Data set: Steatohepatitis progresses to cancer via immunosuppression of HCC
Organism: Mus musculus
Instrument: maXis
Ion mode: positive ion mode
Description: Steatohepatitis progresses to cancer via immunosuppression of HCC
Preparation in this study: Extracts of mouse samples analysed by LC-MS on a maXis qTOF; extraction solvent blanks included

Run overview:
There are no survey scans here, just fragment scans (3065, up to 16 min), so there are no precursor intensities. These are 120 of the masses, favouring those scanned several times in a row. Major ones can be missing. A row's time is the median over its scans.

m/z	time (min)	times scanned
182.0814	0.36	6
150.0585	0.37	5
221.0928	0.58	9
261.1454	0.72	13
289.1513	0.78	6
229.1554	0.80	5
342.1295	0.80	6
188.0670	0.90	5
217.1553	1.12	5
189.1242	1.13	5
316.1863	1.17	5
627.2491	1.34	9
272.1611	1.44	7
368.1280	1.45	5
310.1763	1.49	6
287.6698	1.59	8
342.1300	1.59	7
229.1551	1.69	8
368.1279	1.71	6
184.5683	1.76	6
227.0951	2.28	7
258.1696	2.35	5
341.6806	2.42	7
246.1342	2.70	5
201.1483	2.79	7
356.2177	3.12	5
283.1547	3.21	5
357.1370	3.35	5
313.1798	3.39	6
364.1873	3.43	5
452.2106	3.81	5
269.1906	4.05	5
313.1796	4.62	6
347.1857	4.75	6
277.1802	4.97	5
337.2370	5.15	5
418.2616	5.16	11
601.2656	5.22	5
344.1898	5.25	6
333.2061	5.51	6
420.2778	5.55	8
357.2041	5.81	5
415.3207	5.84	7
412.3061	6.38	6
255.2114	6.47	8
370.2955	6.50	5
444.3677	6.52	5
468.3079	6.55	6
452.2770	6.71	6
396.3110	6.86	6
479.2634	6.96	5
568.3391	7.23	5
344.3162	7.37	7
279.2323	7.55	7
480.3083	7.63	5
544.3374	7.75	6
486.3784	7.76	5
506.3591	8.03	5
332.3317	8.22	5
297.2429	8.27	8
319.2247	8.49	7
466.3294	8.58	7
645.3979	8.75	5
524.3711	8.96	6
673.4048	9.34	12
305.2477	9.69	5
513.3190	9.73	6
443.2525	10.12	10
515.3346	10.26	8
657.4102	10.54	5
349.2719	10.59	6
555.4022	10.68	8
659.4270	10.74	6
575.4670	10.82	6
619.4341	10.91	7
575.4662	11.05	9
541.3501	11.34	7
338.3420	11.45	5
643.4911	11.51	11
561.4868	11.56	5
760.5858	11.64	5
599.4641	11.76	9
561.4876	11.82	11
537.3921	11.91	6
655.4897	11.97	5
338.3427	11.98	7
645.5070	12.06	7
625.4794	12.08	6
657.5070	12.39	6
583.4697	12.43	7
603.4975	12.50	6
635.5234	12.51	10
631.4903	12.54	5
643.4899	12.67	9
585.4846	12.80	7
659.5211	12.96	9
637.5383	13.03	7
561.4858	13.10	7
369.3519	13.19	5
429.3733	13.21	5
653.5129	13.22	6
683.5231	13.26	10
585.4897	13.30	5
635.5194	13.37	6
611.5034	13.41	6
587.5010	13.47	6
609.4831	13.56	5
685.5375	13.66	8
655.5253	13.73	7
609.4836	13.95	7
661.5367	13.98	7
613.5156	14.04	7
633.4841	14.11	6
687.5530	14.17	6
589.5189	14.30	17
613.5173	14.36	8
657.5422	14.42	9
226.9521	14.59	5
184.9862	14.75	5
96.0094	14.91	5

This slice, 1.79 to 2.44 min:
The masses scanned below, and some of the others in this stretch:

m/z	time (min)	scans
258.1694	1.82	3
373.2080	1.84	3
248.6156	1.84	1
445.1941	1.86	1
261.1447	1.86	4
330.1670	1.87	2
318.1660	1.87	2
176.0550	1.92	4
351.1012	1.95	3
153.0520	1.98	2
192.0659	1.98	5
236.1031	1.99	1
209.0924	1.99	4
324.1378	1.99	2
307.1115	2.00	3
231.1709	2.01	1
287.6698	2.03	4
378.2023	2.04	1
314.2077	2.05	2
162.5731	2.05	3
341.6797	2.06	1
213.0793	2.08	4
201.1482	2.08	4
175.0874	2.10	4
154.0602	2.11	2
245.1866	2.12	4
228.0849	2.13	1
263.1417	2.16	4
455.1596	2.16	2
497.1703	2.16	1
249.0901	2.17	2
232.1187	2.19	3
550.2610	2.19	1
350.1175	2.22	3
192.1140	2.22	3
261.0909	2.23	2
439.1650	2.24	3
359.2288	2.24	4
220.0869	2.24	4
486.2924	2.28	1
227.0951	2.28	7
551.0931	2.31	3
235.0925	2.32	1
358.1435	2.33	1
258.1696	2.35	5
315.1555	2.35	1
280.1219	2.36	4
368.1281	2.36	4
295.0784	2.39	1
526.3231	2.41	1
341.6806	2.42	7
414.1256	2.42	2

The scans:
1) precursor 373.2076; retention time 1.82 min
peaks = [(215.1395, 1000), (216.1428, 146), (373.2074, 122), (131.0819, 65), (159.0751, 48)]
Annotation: Ion C16H29N4O6+, likely [M+H]+ of C16H28N4O6; structure open. Likely class: Polypeptides.
Chance of each structure for C16H28N4O6 [M+H]+:
CC(N)C(=O)NC(CO)C(=O)N1CCCC1C(=O)NC(C(=O)O)C(C)C (in silico), p=0.07
CC(C)C(NC(=O)C1CCCN1C(=O)C(NC(=O)CN)C(C)O)C(=O)O (in silico), p=0.04
CC(NC(=O)C(N)CO)C(=O)N1CCCC1C(=O)NC(C(=O)O)C(C)C (in silico), p=0.04
not listed, p=0.85
Peak assignments:
131.0819 C5H11N2O2+
215.1395 C10H19N2O3+
373.2074 precursor

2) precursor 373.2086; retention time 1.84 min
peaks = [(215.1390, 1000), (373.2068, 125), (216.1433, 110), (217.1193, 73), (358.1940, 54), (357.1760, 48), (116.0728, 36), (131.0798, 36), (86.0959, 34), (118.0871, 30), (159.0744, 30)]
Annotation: Ion C16H29N4O6+, likely [M+H]+ of C16H28N4O6; structure open. Likely class: Polypeptides.
Chance of each structure for C16H28N4O6 [M+H]+:
CC(N)C(=O)NC(CO)C(=O)N1CCCC1C(=O)NC(C(=O)O)C(C)C (in silico), p=0.07
CC(C)C(NC(=O)C1CCCN1C(=O)C(NC(=O)CN)C(C)O)C(=O)O (in silico), p=0.04
CC(NC(=O)C(N)CO)C(=O)N1CCCC1C(=O)NC(C(=O)O)C(C)C (in silico), p=0.04
not listed, p=0.85
Peak assignments:
215.1390 C10H19N2O3+
217.1193 C9H17N2O4+
357.1760 C15H25N4O6+ loss of CH4
373.2068 precursor

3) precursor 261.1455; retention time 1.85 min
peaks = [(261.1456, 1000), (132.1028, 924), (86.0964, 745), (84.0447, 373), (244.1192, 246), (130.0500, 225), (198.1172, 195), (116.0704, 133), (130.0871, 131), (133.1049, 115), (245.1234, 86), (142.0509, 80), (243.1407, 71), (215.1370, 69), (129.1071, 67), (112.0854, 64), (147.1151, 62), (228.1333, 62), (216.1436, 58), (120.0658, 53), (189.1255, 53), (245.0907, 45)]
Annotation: [M+H]+ of C11H20N2O5. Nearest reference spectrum gamma-Glutamylleucine, CC(C)CC(NC(=O)CCC(N)C(=O)O)C(=O)O; the fit is partial, so an isomer is as likely. Class: Carboxylic acids and derivatives.
Peak assignments:
84.0447 C4H6NO+
86.0964 C5H12N+
130.0500 C5H8NO3+
132.1028 C6H14NO2+
142.0509 C6H8NO3+
244.1192 C11H18NO5+ loss of NH3
261.1456 precursor

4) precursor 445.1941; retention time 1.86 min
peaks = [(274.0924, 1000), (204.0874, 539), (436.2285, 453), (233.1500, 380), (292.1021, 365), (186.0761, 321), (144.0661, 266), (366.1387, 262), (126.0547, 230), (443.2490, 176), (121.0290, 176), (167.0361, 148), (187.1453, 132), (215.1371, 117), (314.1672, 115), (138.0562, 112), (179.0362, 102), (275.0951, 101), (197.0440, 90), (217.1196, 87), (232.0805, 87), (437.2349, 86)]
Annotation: By mass alone: 144.0661 C6H10NO3+. Formula: undetermined. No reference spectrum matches.

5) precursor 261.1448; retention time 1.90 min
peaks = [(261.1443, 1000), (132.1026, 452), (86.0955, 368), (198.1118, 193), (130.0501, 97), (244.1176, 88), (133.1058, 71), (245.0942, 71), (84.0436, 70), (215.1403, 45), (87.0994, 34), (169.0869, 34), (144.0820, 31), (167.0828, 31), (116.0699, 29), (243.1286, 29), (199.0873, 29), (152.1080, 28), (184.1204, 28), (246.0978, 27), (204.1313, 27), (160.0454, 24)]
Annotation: Formula C11H20N2O5, ion [M+H]+. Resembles gamma-Glutamylleucine (CC(C)CC(NC(=O)CCC(N)C(=O)O)C(=O)O) but not peak for peak; possibly an isomer. (Organic acids and derivatives / Carboxylic acids and derivatives).
Peak assignments:
84.0436 C4H6NO+
86.0955 C5H12N+
130.0501 C5H8NO3+
132.1026 C6H14NO2+
169.0869 C9H13O3+ loss of C2H8N2O2
198.1118 C10H16NO3+ loss of CH5NO2
244.1176 C11H18NO5+ loss of NH3
261.1443 precursor

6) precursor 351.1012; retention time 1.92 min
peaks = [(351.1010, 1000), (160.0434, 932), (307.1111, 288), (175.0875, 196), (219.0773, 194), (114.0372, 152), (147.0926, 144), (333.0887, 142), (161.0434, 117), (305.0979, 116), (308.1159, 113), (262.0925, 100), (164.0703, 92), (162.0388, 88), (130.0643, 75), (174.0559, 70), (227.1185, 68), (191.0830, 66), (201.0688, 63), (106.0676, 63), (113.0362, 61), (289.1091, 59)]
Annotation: Ion C16H19N2O5S+, likely [M+H]+ of C16H18N2O5S; structure open.
Chance of each structure for C16H18N2O5S [M+H]+:
CC1(C)SC2C(NC(=O)C(O)c3ccccc3)C(=O)N2C1C(=O)O, p=0.10
not listed, p=0.90
Peak assignments:
106.0676 C4H12NS+
114.0372 C5H8NS+
130.0643 C9H8N+
147.0926 C9H11N2+
160.0434 C6H10NO2S+
162.0388 C5H8NO5+
164.0703 C9H10NO2+
174.0559 C10H8NO2+
175.0875 C10H11N2O+
201.0688 C8H13N2O2S+
219.0773 C11H11N2O3+
227.1185 C14H15N2O+
307.1111 C15H19N2O3S+ loss of CO2
333.0887 C16H17N2O4S+ loss of H2O
351.1010 precursor

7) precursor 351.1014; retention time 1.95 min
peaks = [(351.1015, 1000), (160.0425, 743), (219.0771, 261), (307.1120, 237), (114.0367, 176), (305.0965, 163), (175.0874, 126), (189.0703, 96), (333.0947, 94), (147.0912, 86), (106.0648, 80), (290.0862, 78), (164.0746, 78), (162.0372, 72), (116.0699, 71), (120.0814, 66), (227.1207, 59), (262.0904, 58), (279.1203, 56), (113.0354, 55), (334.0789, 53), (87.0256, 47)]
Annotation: Ion C16H19N2O5S+, likely [M+H]+ of C16H18N2O5S; structure open.
Chance of each structure for C16H18N2O5S [M+H]+:
CC1(C)SC2C(NC(=O)C(O)c3ccccc3)C(=O)N2C1C(=O)O, p=0.10
not listed, p=0.90
Peak assignments:
87.0256 C4H7S+
106.0648 C7H8N+
113.0354 C4H5N2O2+
114.0367 C5H8NS+
116.0699 C5H10NO2+
120.0814 C8H10N+
147.0912 C9H11N2+
160.0425 C6H10NO2S+
162.0372 C9H8NS+
164.0746 C6H14NO2S+
175.0874 C10H11N2O+
219.0771 C11H11N2O3+
262.0904 C14H16NO2S+ loss of C2H3NO3
290.0862 C15H16NO3S+ loss of CH3NO2
305.0965 C15H17N2O3S+ loss of CH2O2
307.1120 C15H19N2O3S+ loss of CO2
351.1015 precursor

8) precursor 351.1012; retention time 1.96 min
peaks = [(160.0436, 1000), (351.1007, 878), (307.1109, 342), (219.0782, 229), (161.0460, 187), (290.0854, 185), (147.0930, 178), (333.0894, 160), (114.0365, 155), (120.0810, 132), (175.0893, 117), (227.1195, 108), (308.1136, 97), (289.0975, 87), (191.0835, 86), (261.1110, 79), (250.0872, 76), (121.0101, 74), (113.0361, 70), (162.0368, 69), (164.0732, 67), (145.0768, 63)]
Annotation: Ion C16H19N2O5S+, likely [M+H]+ of C16H18N2O5S; structure open.
Chance of each structure for C16H18N2O5S [M+H]+:
CC1(C)SC2C(NC(=O)C(O)c3ccccc3)C(=O)N2C1C(=O)O, p=0.10
not listed, p=0.90
Peak assignments:
114.0365 C5H8NS+
120.0810 C8H10N+
121.0101 C7H5S+
145.0768 C9H9N2+
160.0436 C6H10NO2S+
162.0368 C9H8NS+
164.0732 C6H14NO2S+
250.0872 C16H12NO2+
261.1110 C15H17O4+ loss of CH2N2OS
290.0854 C15H16NO3S+ loss of CH3NO2
307.1109 C15H19N2O3S+ loss of CO2
333.0894 C16H17N2O4S+ loss of H2O
351.1007 precursor

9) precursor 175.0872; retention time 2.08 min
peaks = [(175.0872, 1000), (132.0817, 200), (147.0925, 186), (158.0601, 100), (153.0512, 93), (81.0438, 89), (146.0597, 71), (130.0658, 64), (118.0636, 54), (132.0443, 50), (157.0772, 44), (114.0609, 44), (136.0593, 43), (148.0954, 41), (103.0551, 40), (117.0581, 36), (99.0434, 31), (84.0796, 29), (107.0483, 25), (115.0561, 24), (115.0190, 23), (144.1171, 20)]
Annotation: Composition C10H11N2O+; not identified further.
Peak assignments:
81.0438 C4H5N2+ loss of C6H6O
103.0551 C8H7+ loss of C2H4N2O
107.0483 C7H7O+ loss of C3H4N2
117.0581 C8H7N+•
130.0658 C9H8N+ loss of CH3NO
132.0443 C8H6NO+ loss of C2H5N
132.0817 C9H10N+ loss of HNCO
146.0597 C9H8NO+ loss of CH3N
147.0925 C9H11N2+ loss of CO
158.0601 C10H8NO+ loss of NH3
175.0872 precursor

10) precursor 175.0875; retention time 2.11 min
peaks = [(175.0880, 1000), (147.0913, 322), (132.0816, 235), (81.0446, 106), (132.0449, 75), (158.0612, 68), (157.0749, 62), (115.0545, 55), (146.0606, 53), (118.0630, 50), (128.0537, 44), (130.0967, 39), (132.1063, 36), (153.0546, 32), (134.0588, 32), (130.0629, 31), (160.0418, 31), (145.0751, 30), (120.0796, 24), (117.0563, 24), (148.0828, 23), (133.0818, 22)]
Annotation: Ion C10H11N2O+, likely [M+H]+ of C10H10N2O; structure open. This scan alone may not settle the call.
Chance of each structure for C10H10N2O [M+H]+:
1,3-dihydro-5-methyl-2h-1,4-benzodiazepen-2-one, CC1=NCC(O)=Nc2ccccc21, p=0.08
edaravone, Cc1cc(=O)n(-c2ccccc2)[nH]1, p=0.03
5-ethenyl-3,4-dihydro-2H-2,7-naphthyridin-1-one, C=Cc1cncc2c1CCNC2=O, p=0.03
not listed, p=0.86
Peak assignments:
81.0446 C4H5N2+ loss of C6H6O
115.0545 C9H7+ loss of CH4N2O
132.0449 C8H6NO+ loss of C2H5N
132.0816 C9H10N+ loss of HNCO
145.0751 C9H9N2+ loss of CH2O
146.0606 C9H8NO+ loss of CH3N
147.0913 C9H11N2+ loss of CO
175.0880 precursor

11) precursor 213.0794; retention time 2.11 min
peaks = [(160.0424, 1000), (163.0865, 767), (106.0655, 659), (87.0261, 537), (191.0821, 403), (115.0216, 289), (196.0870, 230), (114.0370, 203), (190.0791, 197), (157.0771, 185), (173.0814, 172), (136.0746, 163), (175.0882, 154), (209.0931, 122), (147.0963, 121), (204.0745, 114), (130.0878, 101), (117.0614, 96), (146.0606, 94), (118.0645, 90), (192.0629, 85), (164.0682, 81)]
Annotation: By mass alone: 118.0645 C8H8N+, 106.0655 C7H8N+. Formula: undetermined. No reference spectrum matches.

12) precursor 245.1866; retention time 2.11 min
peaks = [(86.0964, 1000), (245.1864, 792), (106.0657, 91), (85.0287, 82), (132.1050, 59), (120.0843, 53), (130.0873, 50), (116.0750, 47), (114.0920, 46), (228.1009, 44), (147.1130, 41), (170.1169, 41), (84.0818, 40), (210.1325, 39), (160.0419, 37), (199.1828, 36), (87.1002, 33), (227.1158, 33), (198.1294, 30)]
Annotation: Ion C12H25N2O3+, likely [M+H]+ of C12H24N2O3; structure open. Likely class: Carboxylic acids and derivatives.
Chance of each structure for C12H24N2O3 [M+H]+:
Leucylleucine, CC(C)CC(N)C(=O)NC(CC(C)C)C(=O)O, p=0.25
H-Leu-Ile-OH, CCC(C)C(NC(=O)C(N)CC(C)C)C(=O)O, p=0.08
H-Ile-Leu-OH, CCC(C)C(N)C(=O)NC(CC(C)C)C(=O)O, p=0.04
not listed, p=0.63
Peak assignments:
85.0287 C4H5O2+
86.0964 C5H12N+
106.0657 C7H8N+
114.0920 C6H12NO+
130.0873 C6H12NO2+
147.1130 C6H15N2O2+ loss of C6H10O
170.1169 C9H16NO2+ loss of C3H9NO
245.1864 precursor

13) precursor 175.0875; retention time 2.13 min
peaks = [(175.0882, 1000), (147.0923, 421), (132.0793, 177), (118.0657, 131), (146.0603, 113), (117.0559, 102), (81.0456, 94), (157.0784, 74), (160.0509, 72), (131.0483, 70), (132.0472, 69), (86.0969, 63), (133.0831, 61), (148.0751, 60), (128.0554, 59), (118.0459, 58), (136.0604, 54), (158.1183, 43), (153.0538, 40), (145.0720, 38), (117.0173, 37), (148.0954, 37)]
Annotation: Mass differences fit CO to 147.0923. By mass alone: 118.0657 C8H8N+, 81.0456 C4H5N2+. Formula: undetermined. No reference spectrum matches.

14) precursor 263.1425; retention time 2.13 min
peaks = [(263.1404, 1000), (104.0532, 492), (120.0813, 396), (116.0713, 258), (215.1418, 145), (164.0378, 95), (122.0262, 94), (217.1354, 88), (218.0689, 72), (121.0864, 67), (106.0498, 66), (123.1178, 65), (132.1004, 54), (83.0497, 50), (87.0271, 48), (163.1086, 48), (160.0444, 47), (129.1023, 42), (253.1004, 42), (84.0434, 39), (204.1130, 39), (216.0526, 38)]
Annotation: Tentative formulas, best first: C11H23N2O3S+ 0.85. If right, neutral C11H22N2O3S, [M+H]+. If C11H23N2O3S+: fragments: 164.0378 C5H10NO3S+, 163.1086 C6H15N2O3+, 129.1023 C6H13N2O+, 123.1178 C9H15+, 122.0262 C3H8NO2S+, 120.0813 C8H10N+, 116.0713 C5H10NO2+, 106.0498 C3H8NO3+, 104.0532 C4H10NS+, 87.0271 C4H7S+, 83.0497 C5H7O+. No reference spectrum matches.

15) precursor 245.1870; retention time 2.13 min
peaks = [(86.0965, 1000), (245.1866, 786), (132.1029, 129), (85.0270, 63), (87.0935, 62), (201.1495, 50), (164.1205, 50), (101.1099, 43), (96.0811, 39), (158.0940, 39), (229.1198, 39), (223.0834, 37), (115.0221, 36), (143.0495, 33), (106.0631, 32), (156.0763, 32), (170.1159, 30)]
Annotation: Ion C12H25N2O3+, likely [M+H]+ of C12H24N2O3; structure open. Likely class: Carboxylic acids and derivatives.
Chance of each structure for C12H24N2O3 [M+H]+:
Leucylleucine, CC(C)CC(N)C(=O)NC(CC(C)C)C(=O)O, p=0.21
H-Leu-Ile-OH, CCC(C)C(NC(=O)C(N)CC(C)C)C(=O)O, p=0.04
not listed, p=0.75
Peak assignments:
86.0965 C5H12N+
132.1029 C6H14NO2+
201.1495 C11H21O3+ loss of CH4N2
245.1866 precursor

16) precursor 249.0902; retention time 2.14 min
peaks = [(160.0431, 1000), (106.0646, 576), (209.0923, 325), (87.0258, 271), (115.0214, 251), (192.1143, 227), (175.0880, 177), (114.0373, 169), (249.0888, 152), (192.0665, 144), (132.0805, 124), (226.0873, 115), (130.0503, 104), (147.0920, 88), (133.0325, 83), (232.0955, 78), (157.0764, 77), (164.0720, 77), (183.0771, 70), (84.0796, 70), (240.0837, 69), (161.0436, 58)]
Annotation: By mass alone: 157.0764 C10H9N2+, 147.0920 C9H11N2+, 132.0805 C9H10N+, 130.0503 C5H8NO3+, 106.0646 C7H8N+. Formula: undetermined. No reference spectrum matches.

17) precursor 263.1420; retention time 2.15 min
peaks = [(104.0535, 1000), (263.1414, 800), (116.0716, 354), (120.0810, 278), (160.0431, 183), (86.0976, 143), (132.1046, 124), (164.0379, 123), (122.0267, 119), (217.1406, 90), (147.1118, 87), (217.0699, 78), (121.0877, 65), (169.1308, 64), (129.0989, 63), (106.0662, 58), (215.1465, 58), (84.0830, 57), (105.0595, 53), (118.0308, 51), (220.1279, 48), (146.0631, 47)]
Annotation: Ion C11H23N2O3S+, likely [M+H]+ of C11H22N2O3S; structure open. Likely class: Carboxylic acids and derivatives.
Chance of each structure for C11H22N2O3S [M+H]+:
methionylisoleucine, CCC(C)C(NC(=O)C(N)CCSC)C(=O)O, p=0.38
Met-Leu, CSCCC(N)C(=O)NC(CC(C)C)C(=O)O, p=0.04
not listed, p=0.58
Peak assignments:
104.0535 C4H10NS+
116.0716 C5H10NO2+
120.0810 C8H10N+
122.0267 C3H8NO2S+
146.0631 C6H12NOS+
160.0431 C6H10NO2S+
164.0379 C5H10NO3S+ loss of C6H13N
263.1414 precursor

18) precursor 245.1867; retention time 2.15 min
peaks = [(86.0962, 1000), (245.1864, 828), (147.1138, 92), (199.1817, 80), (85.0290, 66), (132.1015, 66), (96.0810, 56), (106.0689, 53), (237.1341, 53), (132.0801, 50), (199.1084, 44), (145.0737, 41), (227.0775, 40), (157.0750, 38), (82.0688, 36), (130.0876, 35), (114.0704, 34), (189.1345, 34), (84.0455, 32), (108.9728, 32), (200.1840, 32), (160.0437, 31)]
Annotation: Ion C12H25N2O3+, likely [M+H]+ of C12H24N2O3; structure open. Likely class: Carboxylic acids and derivatives.
Chance of each structure for C12H24N2O3 [M+H]+:
Leucylleucine, CC(C)CC(N)C(=O)NC(CC(C)C)C(=O)O, p=0.25
H-Leu-Ile-OH, CCC(C)C(NC(=O)C(N)CC(C)C)C(=O)O, p=0.13
H-Ile-Leu-OH, CCC(C)C(N)C(=O)NC(CC(C)C)C(=O)O, p=0.05
Isoleucylisoleucine, CCC(C)C(N)C(=O)NC(C(=O)O)C(C)CC, p=0.04
not listed, p=0.53
Peak assignments:
85.0290 C4H5O2+
86.0962 C5H12N+
96.0810 C6H10N+
132.0801 C9H10N+
132.1015 C6H14NO2+
147.1138 C6H15N2O2+ loss of C6H10O
199.1817 C11H23N2O+ loss of CH2O2
245.1864 precursor

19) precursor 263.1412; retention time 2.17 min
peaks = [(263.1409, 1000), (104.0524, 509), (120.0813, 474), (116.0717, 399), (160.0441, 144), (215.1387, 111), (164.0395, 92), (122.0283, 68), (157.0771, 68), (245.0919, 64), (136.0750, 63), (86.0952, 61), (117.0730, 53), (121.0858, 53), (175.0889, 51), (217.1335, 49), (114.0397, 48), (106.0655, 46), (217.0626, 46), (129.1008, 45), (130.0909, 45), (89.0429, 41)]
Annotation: [M+H]+ of C11H22N2O3S; a weak lead is Leu-met, CSCCC(NC(=O)C(N)CC(C)C)C(=O)O or something close to it. Likely class: Carboxylic acids and derivatives. This scan alone may not settle the call.
Chance of each structure for C11H22N2O3S [M+H]+:
Leu-met, CSCCC(NC(=O)C(N)CC(C)C)C(=O)O, p=0.20
H-Ile-Met-OH, CCC(C)C(N)C(=O)NC(CCSC)C(=O)O, p=0.06
not listed, p=0.74
Peak assignments:
89.0429 C4H9S+
104.0524 C4H10NS+
106.0655 C7H8N+
120.0813 C8H10N+
136.0750 C8H10NO+
215.1387 C10H19N2O3+ loss of CH4S
263.1409 precursor

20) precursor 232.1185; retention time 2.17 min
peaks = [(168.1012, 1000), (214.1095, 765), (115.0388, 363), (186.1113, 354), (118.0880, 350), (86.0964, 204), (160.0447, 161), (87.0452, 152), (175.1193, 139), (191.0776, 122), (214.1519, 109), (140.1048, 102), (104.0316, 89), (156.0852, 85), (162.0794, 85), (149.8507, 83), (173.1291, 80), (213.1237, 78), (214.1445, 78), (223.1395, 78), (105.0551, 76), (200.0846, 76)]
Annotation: Composition C10H18NO5+; not identified further.

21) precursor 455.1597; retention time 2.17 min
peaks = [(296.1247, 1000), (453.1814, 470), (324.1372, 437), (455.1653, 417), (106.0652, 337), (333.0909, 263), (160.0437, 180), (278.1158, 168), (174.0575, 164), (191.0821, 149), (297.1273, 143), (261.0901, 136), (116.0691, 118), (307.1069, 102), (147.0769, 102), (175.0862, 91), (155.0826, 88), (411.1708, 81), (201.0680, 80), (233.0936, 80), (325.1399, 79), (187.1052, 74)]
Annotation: By mass alone: 106.0652 C7H8N+. Formula: undetermined. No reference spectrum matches.

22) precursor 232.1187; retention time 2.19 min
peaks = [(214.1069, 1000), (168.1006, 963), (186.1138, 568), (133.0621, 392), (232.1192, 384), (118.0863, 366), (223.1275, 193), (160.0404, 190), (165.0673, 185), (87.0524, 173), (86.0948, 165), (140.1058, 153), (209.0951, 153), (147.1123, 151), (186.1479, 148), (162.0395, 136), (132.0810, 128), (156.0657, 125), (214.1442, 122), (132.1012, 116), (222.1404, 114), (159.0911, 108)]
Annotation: Tentative composition C10H18NO5+.

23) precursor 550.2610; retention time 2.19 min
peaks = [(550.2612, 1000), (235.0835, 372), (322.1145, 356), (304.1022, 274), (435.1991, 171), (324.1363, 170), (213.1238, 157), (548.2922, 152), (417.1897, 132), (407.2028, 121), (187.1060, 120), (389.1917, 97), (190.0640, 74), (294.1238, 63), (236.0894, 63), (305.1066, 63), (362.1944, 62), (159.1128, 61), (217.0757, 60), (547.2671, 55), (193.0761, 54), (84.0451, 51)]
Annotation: By mass alone: 84.0451 C4H6NO+. Formula: undetermined. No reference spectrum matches.

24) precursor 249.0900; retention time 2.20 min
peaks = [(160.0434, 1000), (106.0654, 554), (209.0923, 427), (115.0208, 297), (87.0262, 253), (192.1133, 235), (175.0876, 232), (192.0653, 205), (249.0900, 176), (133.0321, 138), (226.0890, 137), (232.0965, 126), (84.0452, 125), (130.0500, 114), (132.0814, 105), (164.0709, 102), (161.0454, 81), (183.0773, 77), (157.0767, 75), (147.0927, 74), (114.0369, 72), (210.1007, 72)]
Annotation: By mass alone: 132.0814 C9H10N+, 130.0500 C5H8NO3+, 106.0654 C7H8N+, 84.0452 C4H6NO+. Formula: undetermined. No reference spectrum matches.

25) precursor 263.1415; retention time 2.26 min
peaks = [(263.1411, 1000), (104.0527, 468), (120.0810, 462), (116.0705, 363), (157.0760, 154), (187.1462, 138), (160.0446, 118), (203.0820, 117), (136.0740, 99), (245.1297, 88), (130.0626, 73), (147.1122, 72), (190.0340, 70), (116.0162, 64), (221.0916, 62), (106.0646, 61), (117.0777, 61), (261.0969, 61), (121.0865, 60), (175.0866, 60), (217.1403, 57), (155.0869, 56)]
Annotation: Ion C11H23N2O3S+, likely [M+H]+ of C11H22N2O3S; structure open. Likely class: Carboxylic acids and derivatives. This scan alone may not settle the call.
Peak assignments:
104.0527 C4H10NS+
106.0646 C7H8N+
116.0162 C4H6NOS+
116.0705 C5H10NO2+
120.0810 C8H10N+
147.1122 C6H15N2O2+
263.1411 precursor

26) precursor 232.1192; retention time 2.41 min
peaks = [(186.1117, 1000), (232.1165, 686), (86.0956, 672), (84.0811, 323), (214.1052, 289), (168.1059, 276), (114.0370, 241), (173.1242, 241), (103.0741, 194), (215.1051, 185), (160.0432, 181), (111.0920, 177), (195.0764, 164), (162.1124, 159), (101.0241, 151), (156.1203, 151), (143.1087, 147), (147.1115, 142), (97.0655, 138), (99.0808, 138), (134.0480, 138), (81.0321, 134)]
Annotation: Tentative composition C10H18NO5+. This scan alone may not settle the call.

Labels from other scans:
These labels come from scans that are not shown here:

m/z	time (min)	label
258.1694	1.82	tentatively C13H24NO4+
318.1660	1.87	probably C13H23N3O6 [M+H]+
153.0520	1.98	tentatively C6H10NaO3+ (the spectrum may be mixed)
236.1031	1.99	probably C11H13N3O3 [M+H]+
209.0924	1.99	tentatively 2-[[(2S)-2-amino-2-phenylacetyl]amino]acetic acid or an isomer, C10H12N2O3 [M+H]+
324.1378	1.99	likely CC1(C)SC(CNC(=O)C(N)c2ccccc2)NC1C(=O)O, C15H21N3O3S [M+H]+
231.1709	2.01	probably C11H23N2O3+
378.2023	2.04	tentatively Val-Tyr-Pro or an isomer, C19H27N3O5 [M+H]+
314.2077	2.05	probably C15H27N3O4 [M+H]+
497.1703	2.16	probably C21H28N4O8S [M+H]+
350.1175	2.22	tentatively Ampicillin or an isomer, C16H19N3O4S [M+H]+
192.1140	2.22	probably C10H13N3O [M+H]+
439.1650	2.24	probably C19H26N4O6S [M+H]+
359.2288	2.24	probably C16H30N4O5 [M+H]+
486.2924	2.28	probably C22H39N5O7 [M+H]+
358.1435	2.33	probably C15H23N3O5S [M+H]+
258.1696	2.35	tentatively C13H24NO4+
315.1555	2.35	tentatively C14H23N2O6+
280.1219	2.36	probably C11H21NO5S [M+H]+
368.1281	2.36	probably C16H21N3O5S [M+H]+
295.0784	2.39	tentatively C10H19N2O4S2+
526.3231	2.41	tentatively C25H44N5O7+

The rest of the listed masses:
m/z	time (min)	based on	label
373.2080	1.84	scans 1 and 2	probably C16H28N4O6 [M+H]+
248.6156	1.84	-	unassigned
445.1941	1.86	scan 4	unassigned
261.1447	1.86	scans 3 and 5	tentatively gamma-Glutamylleucine or an isomer, C11H20N2O5 [M+H]+
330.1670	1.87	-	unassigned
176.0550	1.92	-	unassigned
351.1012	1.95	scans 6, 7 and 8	probably C16H18N2O5S [M+H]+
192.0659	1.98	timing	probably [M+H-NH3]+ of the molecule that gives 209.0924 (C10H12N2O3)
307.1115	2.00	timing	probably [M+H-NH3]+ of the molecule that gives 324.1378 (likely CC1(C)SC(CNC(=O)C(N)c2ccccc2)NC1C(=O)O)
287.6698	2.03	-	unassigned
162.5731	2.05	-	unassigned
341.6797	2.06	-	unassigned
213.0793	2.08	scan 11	unassigned
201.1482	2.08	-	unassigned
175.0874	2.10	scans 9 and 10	probably C10H10N2O [M+H]+
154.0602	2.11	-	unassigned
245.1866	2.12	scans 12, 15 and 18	probably C12H24N2O3 [M+H]+
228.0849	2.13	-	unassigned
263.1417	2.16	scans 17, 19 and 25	tentatively Leu-met or an isomer, C11H22N2O3S [M+H]+
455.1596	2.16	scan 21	unassigned
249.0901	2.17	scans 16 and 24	unassigned
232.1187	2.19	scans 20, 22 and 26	probably C10H18NO5+
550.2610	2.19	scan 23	unassigned
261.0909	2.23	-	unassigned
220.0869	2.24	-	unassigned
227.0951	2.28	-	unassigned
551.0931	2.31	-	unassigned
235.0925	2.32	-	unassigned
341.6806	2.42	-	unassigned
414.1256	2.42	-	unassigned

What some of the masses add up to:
- At 1.99 min, 2 masses probably come from one molecule, tentatively 2-[[(2S)-2-amino-2-phenylacetyl]amino]acetic acid or an isomer (C10H12N2O3): 209.0924 [M+H]+ and 192.0659 [M+H-NH3]+.
- At 1.99 min, 2 masses probably come from one molecule, likely CC1(C)SC(CNC(=O)C(N)c2ccccc2)NC1C(=O)O (C15H21N3O3S): 324.1378 [M+H]+ and 307.1115 [M+H-NH3]+.